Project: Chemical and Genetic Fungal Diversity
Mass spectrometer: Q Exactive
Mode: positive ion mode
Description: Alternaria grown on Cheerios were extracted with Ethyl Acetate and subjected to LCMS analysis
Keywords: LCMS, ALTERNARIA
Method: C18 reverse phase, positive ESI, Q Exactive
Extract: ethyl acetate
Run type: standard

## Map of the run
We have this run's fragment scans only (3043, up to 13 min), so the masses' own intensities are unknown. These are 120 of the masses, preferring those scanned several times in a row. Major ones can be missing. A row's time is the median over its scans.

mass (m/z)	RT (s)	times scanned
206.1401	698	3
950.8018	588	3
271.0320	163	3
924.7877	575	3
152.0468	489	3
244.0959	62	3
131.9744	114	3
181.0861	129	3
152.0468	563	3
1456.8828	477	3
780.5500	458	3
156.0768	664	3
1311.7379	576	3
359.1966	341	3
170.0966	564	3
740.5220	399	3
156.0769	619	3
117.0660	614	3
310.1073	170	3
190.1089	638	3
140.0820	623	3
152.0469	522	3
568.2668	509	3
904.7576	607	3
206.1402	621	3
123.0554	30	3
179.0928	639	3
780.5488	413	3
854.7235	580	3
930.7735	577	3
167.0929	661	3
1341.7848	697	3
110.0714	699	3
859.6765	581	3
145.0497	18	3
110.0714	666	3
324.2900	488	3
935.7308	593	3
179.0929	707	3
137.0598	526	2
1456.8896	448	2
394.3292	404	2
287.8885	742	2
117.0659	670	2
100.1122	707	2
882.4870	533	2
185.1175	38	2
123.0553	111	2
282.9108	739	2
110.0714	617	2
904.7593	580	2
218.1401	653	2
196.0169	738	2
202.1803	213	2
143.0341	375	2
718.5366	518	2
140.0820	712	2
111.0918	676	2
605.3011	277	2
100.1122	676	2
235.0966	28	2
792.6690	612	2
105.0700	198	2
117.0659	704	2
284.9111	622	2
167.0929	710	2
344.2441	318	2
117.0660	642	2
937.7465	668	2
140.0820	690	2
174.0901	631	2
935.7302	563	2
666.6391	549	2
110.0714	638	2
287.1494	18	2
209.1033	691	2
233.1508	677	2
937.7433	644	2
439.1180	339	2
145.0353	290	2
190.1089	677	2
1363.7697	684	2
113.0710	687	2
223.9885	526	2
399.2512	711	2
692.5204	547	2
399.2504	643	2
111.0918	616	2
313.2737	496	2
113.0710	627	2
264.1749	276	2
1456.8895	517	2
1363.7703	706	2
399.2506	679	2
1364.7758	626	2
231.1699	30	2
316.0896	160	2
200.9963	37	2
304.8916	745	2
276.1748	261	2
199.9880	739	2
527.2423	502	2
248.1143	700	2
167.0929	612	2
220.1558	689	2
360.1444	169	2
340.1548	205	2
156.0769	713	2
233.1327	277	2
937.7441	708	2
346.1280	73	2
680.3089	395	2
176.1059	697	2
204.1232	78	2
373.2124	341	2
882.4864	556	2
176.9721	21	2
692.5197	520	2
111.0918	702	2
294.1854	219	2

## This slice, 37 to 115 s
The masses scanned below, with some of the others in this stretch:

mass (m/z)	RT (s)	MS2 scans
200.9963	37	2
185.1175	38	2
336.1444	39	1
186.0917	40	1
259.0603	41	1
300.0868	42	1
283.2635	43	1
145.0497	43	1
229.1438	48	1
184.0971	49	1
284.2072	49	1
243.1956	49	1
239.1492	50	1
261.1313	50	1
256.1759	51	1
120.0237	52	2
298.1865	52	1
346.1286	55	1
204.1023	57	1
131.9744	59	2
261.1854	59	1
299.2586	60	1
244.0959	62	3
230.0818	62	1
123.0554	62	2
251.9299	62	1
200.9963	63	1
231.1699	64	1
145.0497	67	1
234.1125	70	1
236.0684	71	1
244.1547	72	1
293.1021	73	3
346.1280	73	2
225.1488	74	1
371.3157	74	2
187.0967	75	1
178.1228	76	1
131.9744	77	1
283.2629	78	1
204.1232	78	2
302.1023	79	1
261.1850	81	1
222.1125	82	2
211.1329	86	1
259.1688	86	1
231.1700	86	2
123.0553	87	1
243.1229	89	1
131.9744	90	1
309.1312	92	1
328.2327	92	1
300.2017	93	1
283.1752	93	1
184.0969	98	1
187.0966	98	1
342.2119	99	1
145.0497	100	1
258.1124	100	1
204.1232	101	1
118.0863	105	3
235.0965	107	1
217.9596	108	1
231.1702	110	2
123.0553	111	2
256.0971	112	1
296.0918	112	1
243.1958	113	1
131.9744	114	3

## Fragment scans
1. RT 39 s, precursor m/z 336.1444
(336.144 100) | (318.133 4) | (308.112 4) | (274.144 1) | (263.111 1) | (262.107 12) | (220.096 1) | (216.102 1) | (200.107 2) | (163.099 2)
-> Ion C17H22NO6+, likely [M+H]+ of C17H21NO6; structure open. Estimated probability 0.81.
Fragment ions:
- 163.099 C10H13NO+•
- 200.107 C13H14NO+
- 216.102 C13H14NO2+
- 220.096 C12H14NO3+
- 262.107 C14H16NO4+ loss of C3H6O2
- 274.144 C16H20NO3+ loss of CH2O3
- 308.112 C15H18NO6+ loss of C2H4
- 318.133 C17H20NO5+ loss of H2O
- 336.144 C17H22NO6+ (precursor)

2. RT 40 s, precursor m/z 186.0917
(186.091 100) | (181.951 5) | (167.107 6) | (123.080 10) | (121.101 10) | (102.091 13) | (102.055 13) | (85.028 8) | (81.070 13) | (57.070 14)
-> Tentative composition C12H12NO+.

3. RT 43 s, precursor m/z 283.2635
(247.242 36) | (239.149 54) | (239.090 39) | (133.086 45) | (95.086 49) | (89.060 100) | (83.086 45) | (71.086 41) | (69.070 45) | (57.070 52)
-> Composition C18H35O2+; not identified further. Estimated probability 1.00.
Fragment ions:
- 57.070 C4H9+
- 69.070 C5H9+
- 71.086 C5H11+
- 83.086 C6H11+
- 95.086 C7H11+
- 247.242 C18H31+ loss of 2 H2O

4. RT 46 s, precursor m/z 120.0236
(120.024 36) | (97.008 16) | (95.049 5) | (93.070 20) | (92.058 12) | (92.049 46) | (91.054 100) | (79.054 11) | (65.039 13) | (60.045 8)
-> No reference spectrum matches. No confident formula. Small ions: 60.045 C2H6NO+.

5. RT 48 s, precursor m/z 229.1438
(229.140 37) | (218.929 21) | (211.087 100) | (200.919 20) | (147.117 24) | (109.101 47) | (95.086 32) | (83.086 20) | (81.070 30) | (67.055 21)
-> Tentative composition C12H21O4+. Estimated probability 0.86.
Fragment ions:
- 67.055 C5H7+
- 81.070 C6H9+
- 83.086 C6H11+
- 95.086 C7H11+
- 109.101 C8H13+
- 147.117 C11H15+

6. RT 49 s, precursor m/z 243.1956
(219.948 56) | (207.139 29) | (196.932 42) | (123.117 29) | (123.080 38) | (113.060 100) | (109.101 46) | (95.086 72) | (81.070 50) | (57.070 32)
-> Ion C14H27O3+, likely [M+H]+ of C14H26O3; structure open. Estimated probability 0.85.
Fragment ions:
- 57.070 C4H9+
- 81.070 C6H9+
- 95.086 C7H11+
- 109.101 C8H13+
- 113.060 C6H9O2+
- 123.080 C8H11O+
- 123.117 C9H15+

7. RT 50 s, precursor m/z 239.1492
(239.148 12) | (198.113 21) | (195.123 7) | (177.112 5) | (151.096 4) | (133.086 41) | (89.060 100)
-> Composition C10H23O6+; not identified further. Estimated probability 0.99.
Fragment ions:
- 89.060 C4H9O2+
- 133.086 C6H13O3+
- 151.096 C6H15O4+ loss of C4H8O2
- 177.112 C8H17O4+ loss of C2H6O2
- 195.123 C8H19O5+ loss of C2H4O
- 239.148 C10H23O6+ (precursor)

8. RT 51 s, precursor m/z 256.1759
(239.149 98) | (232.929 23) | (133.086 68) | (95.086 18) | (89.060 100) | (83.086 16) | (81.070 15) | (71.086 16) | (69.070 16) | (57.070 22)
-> [M+NH4]+ of C10H22O6; best candidate, uncertain: pentaethylene glycol, OCCOCCOCCOCCOCCO. This scan alone may not settle the call. Estimated probability 0.56.
Fragment ions:
- 57.070 C4H9+
- 69.070 C5H9+
- 71.086 C5H11+
- 81.070 C6H9+
- 83.086 C6H11+
- 89.060 C4H9O2+
- 95.086 C7H11+
- 133.086 C6H13O3+
- 239.149 C10H23O6+ loss of NH3
Ranked candidates for C10H22O6 [M+NH4]+:
- pentaethylene glycol, OCCOCCOCCOCCOCCO: 0.56
- not listed: 0.44

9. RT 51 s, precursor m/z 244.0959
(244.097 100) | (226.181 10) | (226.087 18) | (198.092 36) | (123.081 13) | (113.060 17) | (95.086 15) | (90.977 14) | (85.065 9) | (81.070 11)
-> Composition C14H14NO3+; not identified further. Estimated probability 0.99.
Fragment ions:
- 81.070 C6H9+
- 85.065 C5H9O+
- 113.060 C6H9O2+
- 123.081 C8H11O+
- 198.092 C13H12NO+ loss of CH2O2
- 226.087 C14H12NO2+ loss of H2O
- 244.097 C14H14NO3+ (precursor)

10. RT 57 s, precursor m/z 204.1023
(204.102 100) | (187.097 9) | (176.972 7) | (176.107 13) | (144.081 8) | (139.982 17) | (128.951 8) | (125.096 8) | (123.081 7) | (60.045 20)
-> Tentative composition C12H14NO2+. Estimated probability 0.68.
Fragment ions:
- 60.045 C2H6NO+
- 123.081 C8H11O+ loss of C4H3NO
- 144.081 C10H10N+ loss of C2H4O2
- 176.107 C11H14NO+ loss of CO
- 204.102 C12H14NO2+ (precursor)

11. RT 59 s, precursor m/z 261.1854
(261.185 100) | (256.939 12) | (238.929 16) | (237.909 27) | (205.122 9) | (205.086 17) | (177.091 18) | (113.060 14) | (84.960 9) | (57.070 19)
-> Tentative composition C17H25O2+. This scan alone may not settle the call.

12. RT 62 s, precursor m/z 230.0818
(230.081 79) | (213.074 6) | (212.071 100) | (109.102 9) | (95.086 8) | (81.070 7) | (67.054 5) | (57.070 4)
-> Ion C13H12NO3+, likely [M+H]+ of C13H11NO3; structure open. Estimated probability 0.88.
Fragment ions:
- 67.054 C5H7+
- 212.071 C13H10NO2+ loss of H2O
- 230.081 C13H12NO3+ (precursor)

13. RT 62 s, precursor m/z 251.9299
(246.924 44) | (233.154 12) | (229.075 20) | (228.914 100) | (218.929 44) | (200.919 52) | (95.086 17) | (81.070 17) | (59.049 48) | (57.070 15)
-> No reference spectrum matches. No confident formula.

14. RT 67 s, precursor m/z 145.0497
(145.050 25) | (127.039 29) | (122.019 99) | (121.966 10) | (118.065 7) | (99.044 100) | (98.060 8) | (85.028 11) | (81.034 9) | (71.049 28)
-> Composition C6H9O4+; not identified further. Estimated probability 0.99.
Fragment ions:
- 71.049 C4H7O+ loss of C2H2O3
- 81.034 C5H5O+ loss of CH2O2 + H2O
- 85.028 C4H5O2+ loss of C2H4O2
- 99.044 C5H7O2+ loss of CH2O2
- 127.039 C6H7O3+ loss of H2O
- 145.050 C6H9O4+ (precursor)

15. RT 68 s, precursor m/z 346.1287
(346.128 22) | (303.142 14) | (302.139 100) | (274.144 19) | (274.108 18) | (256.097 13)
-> Composition C18H20NO6+; not identified further. Estimated probability 0.97.
Fragment ions:
- 256.097 C15H14NO3+ loss of C3H6O3
- 274.108 C15H16NO4+ loss of C3H4O2
- 274.144 C16H20NO3+ loss of C2O3
- 302.139 C17H20NO4+ loss of CO2
- 346.128 C18H20NO6+ (precursor)

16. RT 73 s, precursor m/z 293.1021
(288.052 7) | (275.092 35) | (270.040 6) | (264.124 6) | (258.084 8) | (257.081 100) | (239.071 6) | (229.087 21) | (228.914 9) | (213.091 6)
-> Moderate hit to Altenuene, COc1cc(O)c2c(c1)C1=CC(O)C(O)CC1(C)OC2=O; C15H16O6 as [M+H]+. The formula is firmer than the structure. Class: Benzopyrans.
Fragment ions:
- 213.091 C14H13O2+ loss of CH4O4
- 229.087 C14H13O3+ loss of CH2O2 + H2O
- 239.071 C15H11O3+ loss of 3 H2O
- 257.081 C15H13O4+ loss of 2 H2O
- 275.092 C15H15O5+ loss of H2O

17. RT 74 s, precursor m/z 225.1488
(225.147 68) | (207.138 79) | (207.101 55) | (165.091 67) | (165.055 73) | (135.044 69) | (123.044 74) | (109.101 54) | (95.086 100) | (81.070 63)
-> Composition C13H21O3+; not identified further. Estimated probability 1.00.
Fragment ions:
- 81.070 C6H9+
- 95.086 C7H11+
- 109.101 C8H13+
- 123.044 C7H7O2+
- 165.091 C10H13O2+ loss of C3H8O
- 207.138 C13H19O2+ loss of H2O
- 225.147 C13H21O3+ (precursor)

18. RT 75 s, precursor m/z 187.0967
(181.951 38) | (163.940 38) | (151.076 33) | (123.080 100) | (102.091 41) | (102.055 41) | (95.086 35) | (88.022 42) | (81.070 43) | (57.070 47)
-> Composition C9H15O4+; not identified further. Estimated probability 0.97.
Fragment ions:
- 57.070 C4H9+
- 81.070 C6H9+
- 95.086 C7H11+ loss of C2H4O4
- 123.080 C8H11O+ loss of CH2O2 + H2O
- 151.076 C9H11O2+ loss of 2 H2O
Ranked candidates for C9H14O4 [M+H]+:
- 1,1-Cyclopentanediacetic acid, O=C(O)CC1(CC(=O)O)CCCC1: 0.05
- 5-(2-Methylpropyl)tetrahydro-2-oxo-3-furancarboxylic acid, CC(C)CC1CC(C(=O)O)C(=O)O1: 0.04
- CCC1(O)CC2CC(=O)OC2C1O: 0.03
- not listed: 0.88

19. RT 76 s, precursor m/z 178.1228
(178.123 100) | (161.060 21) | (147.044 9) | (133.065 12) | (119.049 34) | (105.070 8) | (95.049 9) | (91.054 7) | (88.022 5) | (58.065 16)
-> Composition C11H16NO+; not identified further. May be an in-source fragment. Estimated probability 0.96.
Fragment ions:
- 58.065 C3H8N+
- 91.054 C7H7+ loss of C4H9NO
- 95.049 C6H7O+ loss of C5H9N
- 105.070 C8H9+ loss of C3H7NO
- 119.049 C8H7O+ loss of C3H9N
- 133.065 C9H9O+ loss of C2H7N
- 178.123 C11H16NO+ (precursor)

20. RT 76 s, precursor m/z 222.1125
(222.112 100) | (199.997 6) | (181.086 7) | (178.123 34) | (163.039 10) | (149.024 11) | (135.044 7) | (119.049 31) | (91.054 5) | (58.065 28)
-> Composition C12H16NO3+; not identified further. Estimated probability 1.00.
Fragment ions:
- 58.065 C3H8N+
- 91.054 C7H7+
- 119.049 C8H7O+
- 135.044 C8H7O2+ loss of C4H9NO
- 149.024 C8H5O3+ loss of C4H11N
- 163.039 C9H7O3+ loss of C3H9N
- 178.123 C11H16NO+ loss of CO2
- 181.086 C10H13O3+ loss of C2H3N
- 222.112 C12H16NO3+ (precursor)

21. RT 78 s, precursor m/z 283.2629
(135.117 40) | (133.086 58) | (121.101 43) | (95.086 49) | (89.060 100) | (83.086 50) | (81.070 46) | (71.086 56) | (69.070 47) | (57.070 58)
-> Composition C18H35O2+; not identified further. Estimated probability 1.00.
Fragment ions:
- 57.070 C4H9+
- 69.070 C5H9+
- 71.086 C5H11+
- 81.070 C6H9+
- 83.086 C6H11+
- 95.086 C7H11+
- 121.101 C9H13+
- 135.117 C10H15+

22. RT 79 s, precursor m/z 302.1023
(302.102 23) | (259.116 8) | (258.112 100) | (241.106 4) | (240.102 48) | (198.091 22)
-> Tentative composition C16H16NO5+. This ion alone may not settle the call. Estimated probability 0.78.
Fragment ions:
- 198.091 C13H12NO+
- 240.102 C15H14NO2+ loss of CH2O3
- 258.112 C15H16NO3+ loss of CO2
- 302.102 C16H16NO5+ (precursor)

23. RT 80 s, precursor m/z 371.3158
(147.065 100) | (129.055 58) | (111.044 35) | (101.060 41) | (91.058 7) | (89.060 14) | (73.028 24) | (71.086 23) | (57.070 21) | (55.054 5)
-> Level 3: C22H42O4 | [M+H]+ | Di(2-ethylhexyl) adipate or isomer | CCCCC(CC)COC(=O)CCCCC(=O)OCC(CC)CCCC. Class: Lipids and lipid-like molecules > Fatty Acyls.
Fragment ions:
- 55.054 C4H7+
- 57.070 C4H9+
- 71.086 C5H11+
- 101.060 C5H9O2+
- 111.044 C6H7O2+
- 129.055 C6H9O3+
- 147.065 C6H11O4+

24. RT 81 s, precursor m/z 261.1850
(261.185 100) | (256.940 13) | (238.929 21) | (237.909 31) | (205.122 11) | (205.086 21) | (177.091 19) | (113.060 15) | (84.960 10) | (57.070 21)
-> Composition C17H25O2+; not identified further. This scan alone may not settle the call.

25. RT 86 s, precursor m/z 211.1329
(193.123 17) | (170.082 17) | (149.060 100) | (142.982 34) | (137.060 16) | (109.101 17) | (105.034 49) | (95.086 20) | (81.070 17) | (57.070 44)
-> The ion is best explained as C12H19O3+.
Fragment ions:
- 57.070 C4H9+
- 81.070 C6H9+
- 95.086 C7H11+
- 105.034 C7H5O+
- 109.101 C8H13+
- 137.060 C8H9O2+ loss of C4H10O
- 149.060 C9H9O2+
- 193.123 C12H17O2+ loss of H2O

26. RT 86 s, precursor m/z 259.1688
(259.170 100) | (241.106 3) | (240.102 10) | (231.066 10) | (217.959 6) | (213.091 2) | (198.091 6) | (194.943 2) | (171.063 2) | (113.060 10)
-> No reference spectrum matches. No confident formula. Small ions: 113.060 C6H9O2+.

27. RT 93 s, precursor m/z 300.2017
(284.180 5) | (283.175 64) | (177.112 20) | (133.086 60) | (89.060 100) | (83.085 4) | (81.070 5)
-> C12H26O7, seen as [M+NH4]+; assigned to Hexaethylene glycol, OCCOCCOCCOCCOCCOCCO. Estimated probability 0.93. Class: Organooxygen compounds.
Fragment ions:
- 81.070 C6H9+
- 83.085 C6H11+
- 89.060 C4H9O2+ (*CCOCCO)
- 133.086 C6H13O3+ (*CCOCCOCCO)
- 283.175 C12H27O7+ loss of NH3
Ranked candidates for C12H26O7 [M+NH4]+:
- Hexaethylene glycol, OCCOCCOCCOCCOCCOCCO: 0.93
- not listed: 0.07

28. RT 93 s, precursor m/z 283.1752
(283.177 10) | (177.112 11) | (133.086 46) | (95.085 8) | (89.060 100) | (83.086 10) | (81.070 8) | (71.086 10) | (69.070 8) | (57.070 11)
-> Comes out with scan 27, and the two masses fit one molecule, C12H26O7, as [M+NH4]+ there and [M+H]+ here. Level 3: C12H26O7 | [M+H]+ | Hexaethylene glycol or isomer | OCCOCCOCCOCCOCCOCCO. Belongs to Organooxygen compounds.
Fragment ions:
- 89.060 C4H9O2+
- 133.086 C6H13O3+
- 177.112 C8H17O4+
- 283.177 C12H27O7+ (precursor)

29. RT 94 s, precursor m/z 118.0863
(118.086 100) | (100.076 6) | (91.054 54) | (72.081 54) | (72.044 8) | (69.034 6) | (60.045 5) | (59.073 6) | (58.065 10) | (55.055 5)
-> Composition C5H12NO2+; not identified further. Estimated probability 1.00.
Fragment ions:
- 55.055 C4H7+ loss of CH5NO2
- 58.065 C3H8N+ loss of C2H4O2
- 60.045 C2H6NO+ loss of C3H6O
- 69.034 C4H5O+
- 72.044 C3H6NO+ loss of C2H6O
- 72.081 C4H10N+ loss of CH2O2
- 100.076 C5H10NO+ loss of H2O
- 118.086 C5H12NO2+ (precursor)

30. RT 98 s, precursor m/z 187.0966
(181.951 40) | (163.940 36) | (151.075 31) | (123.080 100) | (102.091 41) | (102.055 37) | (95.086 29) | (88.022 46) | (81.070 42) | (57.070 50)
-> Composition C9H15O4+; not identified further. Estimated probability 0.99.
Fragment ions:
- 57.070 C4H9+
- 81.070 C6H9+
- 95.086 C7H11+ loss of C2H4O4
- 123.080 C8H11O+ loss of CH2O2 + H2O
- 151.075 C9H11O2+ loss of 2 H2O

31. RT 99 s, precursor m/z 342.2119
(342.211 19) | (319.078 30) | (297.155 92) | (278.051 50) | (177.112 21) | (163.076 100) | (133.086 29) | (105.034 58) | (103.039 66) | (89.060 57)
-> Ion C14H32NO8+, likely [M+NH4]+ of C14H28O8; structure open. Estimated probability 0.85.
Fragment ions:
- 89.060 C4H9O2+
- 103.039 C4H7O3+
- 105.034 C7H5O+
- 133.086 C6H13O3+
- 163.076 C10H11O2+
- 177.112 C8H17O4+
- 297.155 C12H25O8+ loss of C2H7N
- 342.211 C14H32NO8+ (precursor)
Ranked candidates for C14H28O8 [M+NH4]+:
- CCOC(=O)COCCOCCOCCOCCOCCO: 0.12
- not listed: 0.88

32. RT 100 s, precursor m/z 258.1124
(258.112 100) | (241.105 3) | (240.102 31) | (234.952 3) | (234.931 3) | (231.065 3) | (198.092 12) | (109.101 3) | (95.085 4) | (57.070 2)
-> Ion C15H16NO3+, likely [M+H]+ of C15H15NO3; structure open. Estimated probability 0.81.
Fragment ions:
- 57.070 C4H9+
- 95.085 C7H11+
- 198.092 C13H12NO+ loss of C2H4O2
- 240.102 C15H14NO2+ loss of H2O
- 258.112 C15H16NO3+ (precursor)

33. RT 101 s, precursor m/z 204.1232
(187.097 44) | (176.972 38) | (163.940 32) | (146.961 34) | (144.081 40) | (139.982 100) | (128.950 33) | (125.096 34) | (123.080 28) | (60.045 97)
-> Composition C9H18NO4+; not identified further.

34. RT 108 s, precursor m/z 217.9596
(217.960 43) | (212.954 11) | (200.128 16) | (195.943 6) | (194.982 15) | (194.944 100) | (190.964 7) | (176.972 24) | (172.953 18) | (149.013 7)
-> Likely inorganic or metal-containing ion. Estimated probability 0.80.

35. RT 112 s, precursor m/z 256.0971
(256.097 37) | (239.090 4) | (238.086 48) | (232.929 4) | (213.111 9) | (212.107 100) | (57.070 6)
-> Ion C15H14NO3+, likely [M+H]+ of C15H13NO3; structure open. Estimated probability 0.77.
Fragment ions:
- 212.107 C14H14NO+ loss of CO2
- 238.086 C15H12NO2+ loss of H2O
- 256.097 C15H14NO3+ (precursor)

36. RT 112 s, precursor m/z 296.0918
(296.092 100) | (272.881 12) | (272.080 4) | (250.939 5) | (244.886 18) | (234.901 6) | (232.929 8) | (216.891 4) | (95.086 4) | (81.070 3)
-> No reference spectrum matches. No confident formula. Small ions: 95.086 C7H11+, 81.070 C6H9+.

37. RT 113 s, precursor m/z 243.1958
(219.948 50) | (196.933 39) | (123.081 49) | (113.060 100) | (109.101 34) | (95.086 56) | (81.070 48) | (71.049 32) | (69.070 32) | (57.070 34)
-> Ion C14H27O3+, likely [M+H]+ of C14H26O3; structure open. Estimated probability 0.85.
Fragment ions:
- 57.070 C4H9+
- 69.070 C5H9+
- 71.049 C4H7O+
- 81.070 C6H9+
- 95.086 C7H11+
- 109.101 C8H13+
- 113.060 C6H9O2+
- 123.081 C8H11O+

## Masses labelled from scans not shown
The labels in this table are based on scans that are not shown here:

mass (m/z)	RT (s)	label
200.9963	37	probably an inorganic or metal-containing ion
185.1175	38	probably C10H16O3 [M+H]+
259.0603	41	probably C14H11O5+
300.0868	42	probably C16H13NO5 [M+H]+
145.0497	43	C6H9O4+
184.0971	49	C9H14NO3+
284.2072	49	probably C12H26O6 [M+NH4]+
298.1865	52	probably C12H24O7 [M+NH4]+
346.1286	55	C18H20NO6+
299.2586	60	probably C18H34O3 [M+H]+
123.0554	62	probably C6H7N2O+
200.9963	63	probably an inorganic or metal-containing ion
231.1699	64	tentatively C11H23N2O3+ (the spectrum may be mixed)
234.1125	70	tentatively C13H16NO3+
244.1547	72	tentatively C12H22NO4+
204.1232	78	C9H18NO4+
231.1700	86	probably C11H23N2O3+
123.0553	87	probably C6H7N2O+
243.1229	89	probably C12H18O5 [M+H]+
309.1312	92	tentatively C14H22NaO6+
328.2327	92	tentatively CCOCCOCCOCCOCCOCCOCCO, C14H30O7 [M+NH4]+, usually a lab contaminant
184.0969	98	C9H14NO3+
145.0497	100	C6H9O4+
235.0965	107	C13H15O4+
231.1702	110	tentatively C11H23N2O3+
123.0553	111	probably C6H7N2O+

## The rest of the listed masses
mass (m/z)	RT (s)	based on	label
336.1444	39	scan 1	probably C17H21NO6 [M+H]+
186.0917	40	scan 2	tentatively C12H12NO+
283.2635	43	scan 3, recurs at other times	C18H35O2+ (perhaps background, or a peak's tail)
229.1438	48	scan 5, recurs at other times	tentatively C12H21O4+ (perhaps background, or a peak's tail)
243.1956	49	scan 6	probably C14H26O3 [M+H]+
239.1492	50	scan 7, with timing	probably [M+H]+ of the molecule that gives 256.1759 (tentatively pentaethylene glycol), usually a lab contaminant
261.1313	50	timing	probably [M+Na]+ of the molecule that gives 256.1759 (tentatively pentaethylene glycol), usually a lab contaminant
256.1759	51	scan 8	tentatively pentaethylene glycol, C10H22O6 [M+NH4]+, usually a lab contaminant
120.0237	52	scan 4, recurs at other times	not assigned (perhaps background, or a peak's tail)
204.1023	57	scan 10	tentatively C12H14NO2+
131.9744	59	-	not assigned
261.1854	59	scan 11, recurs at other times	tentatively C17H25O2+ (perhaps background, or a peak's tail)
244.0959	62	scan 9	C14H14NO3+
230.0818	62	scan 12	probably C13H11NO3 [M+H]+
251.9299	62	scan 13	not assigned
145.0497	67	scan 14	C6H9O4+
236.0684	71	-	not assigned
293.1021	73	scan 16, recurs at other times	tentatively Altenuene or an isomer, C15H16O6 [M+H]+ (perhaps background, or a peak's tail)
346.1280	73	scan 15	C18H20NO6+
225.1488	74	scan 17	C13H21O3+
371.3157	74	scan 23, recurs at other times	tentatively Di(2-ethylhexyl) adipate or an isomer, C22H42O4 [M+H]+, usually a lab contaminant (perhaps background, or a peak's tail)
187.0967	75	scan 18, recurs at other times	C9H15O4+ (perhaps background, or a peak's tail)
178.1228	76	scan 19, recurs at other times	C11H16NO+ (perhaps background, or a peak's tail)
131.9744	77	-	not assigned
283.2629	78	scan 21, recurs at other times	C18H35O2+ (perhaps background, or a peak's tail)
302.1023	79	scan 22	tentatively C16H16NO5+
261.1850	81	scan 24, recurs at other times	probably C17H25O2+ (perhaps background, or a peak's tail)
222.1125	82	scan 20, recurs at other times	C12H16NO3+ (perhaps background, or a peak's tail)
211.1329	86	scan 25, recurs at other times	C12H19O3+ (perhaps background, or a peak's tail)
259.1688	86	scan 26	not assigned
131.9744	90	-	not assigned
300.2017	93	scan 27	Hexaethylene glycol, C12H26O7 [M+NH4]+, usually a lab contaminant
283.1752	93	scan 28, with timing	probably [M+H]+ of the molecule that gives 300.2017 (Hexaethylene glycol), usually a lab contaminant
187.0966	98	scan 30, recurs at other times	C9H15O4+ (perhaps background, or a peak's tail)
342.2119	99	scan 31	probably C14H28O8 [M+NH4]+
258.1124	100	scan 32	probably C15H15NO3 [M+H]+
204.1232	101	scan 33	probably C9H18NO4+
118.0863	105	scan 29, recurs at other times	C5H12NO2+ (perhaps background, or a peak's tail)
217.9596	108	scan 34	probably an inorganic or metal-containing ion
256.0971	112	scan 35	probably C15H13NO3 [M+H]+
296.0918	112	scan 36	not assigned
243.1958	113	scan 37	probably C14H26O3 [M+H]+
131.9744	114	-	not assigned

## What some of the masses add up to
- At 51 s, 3 masses probably come from one molecule, tentatively pentaethylene glycol (C10H22O6), usually a lab contaminant: 256.1759 [M+NH4]+, 239.1492 [M+H]+ and 261.1313 [M+Na]+.
- At 93 s, 2 masses probably come from one molecule, Hexaethylene glycol (C12H26O7), usually a lab contaminant: 300.2017 [M+NH4]+ and 283.1752 [M+H]+.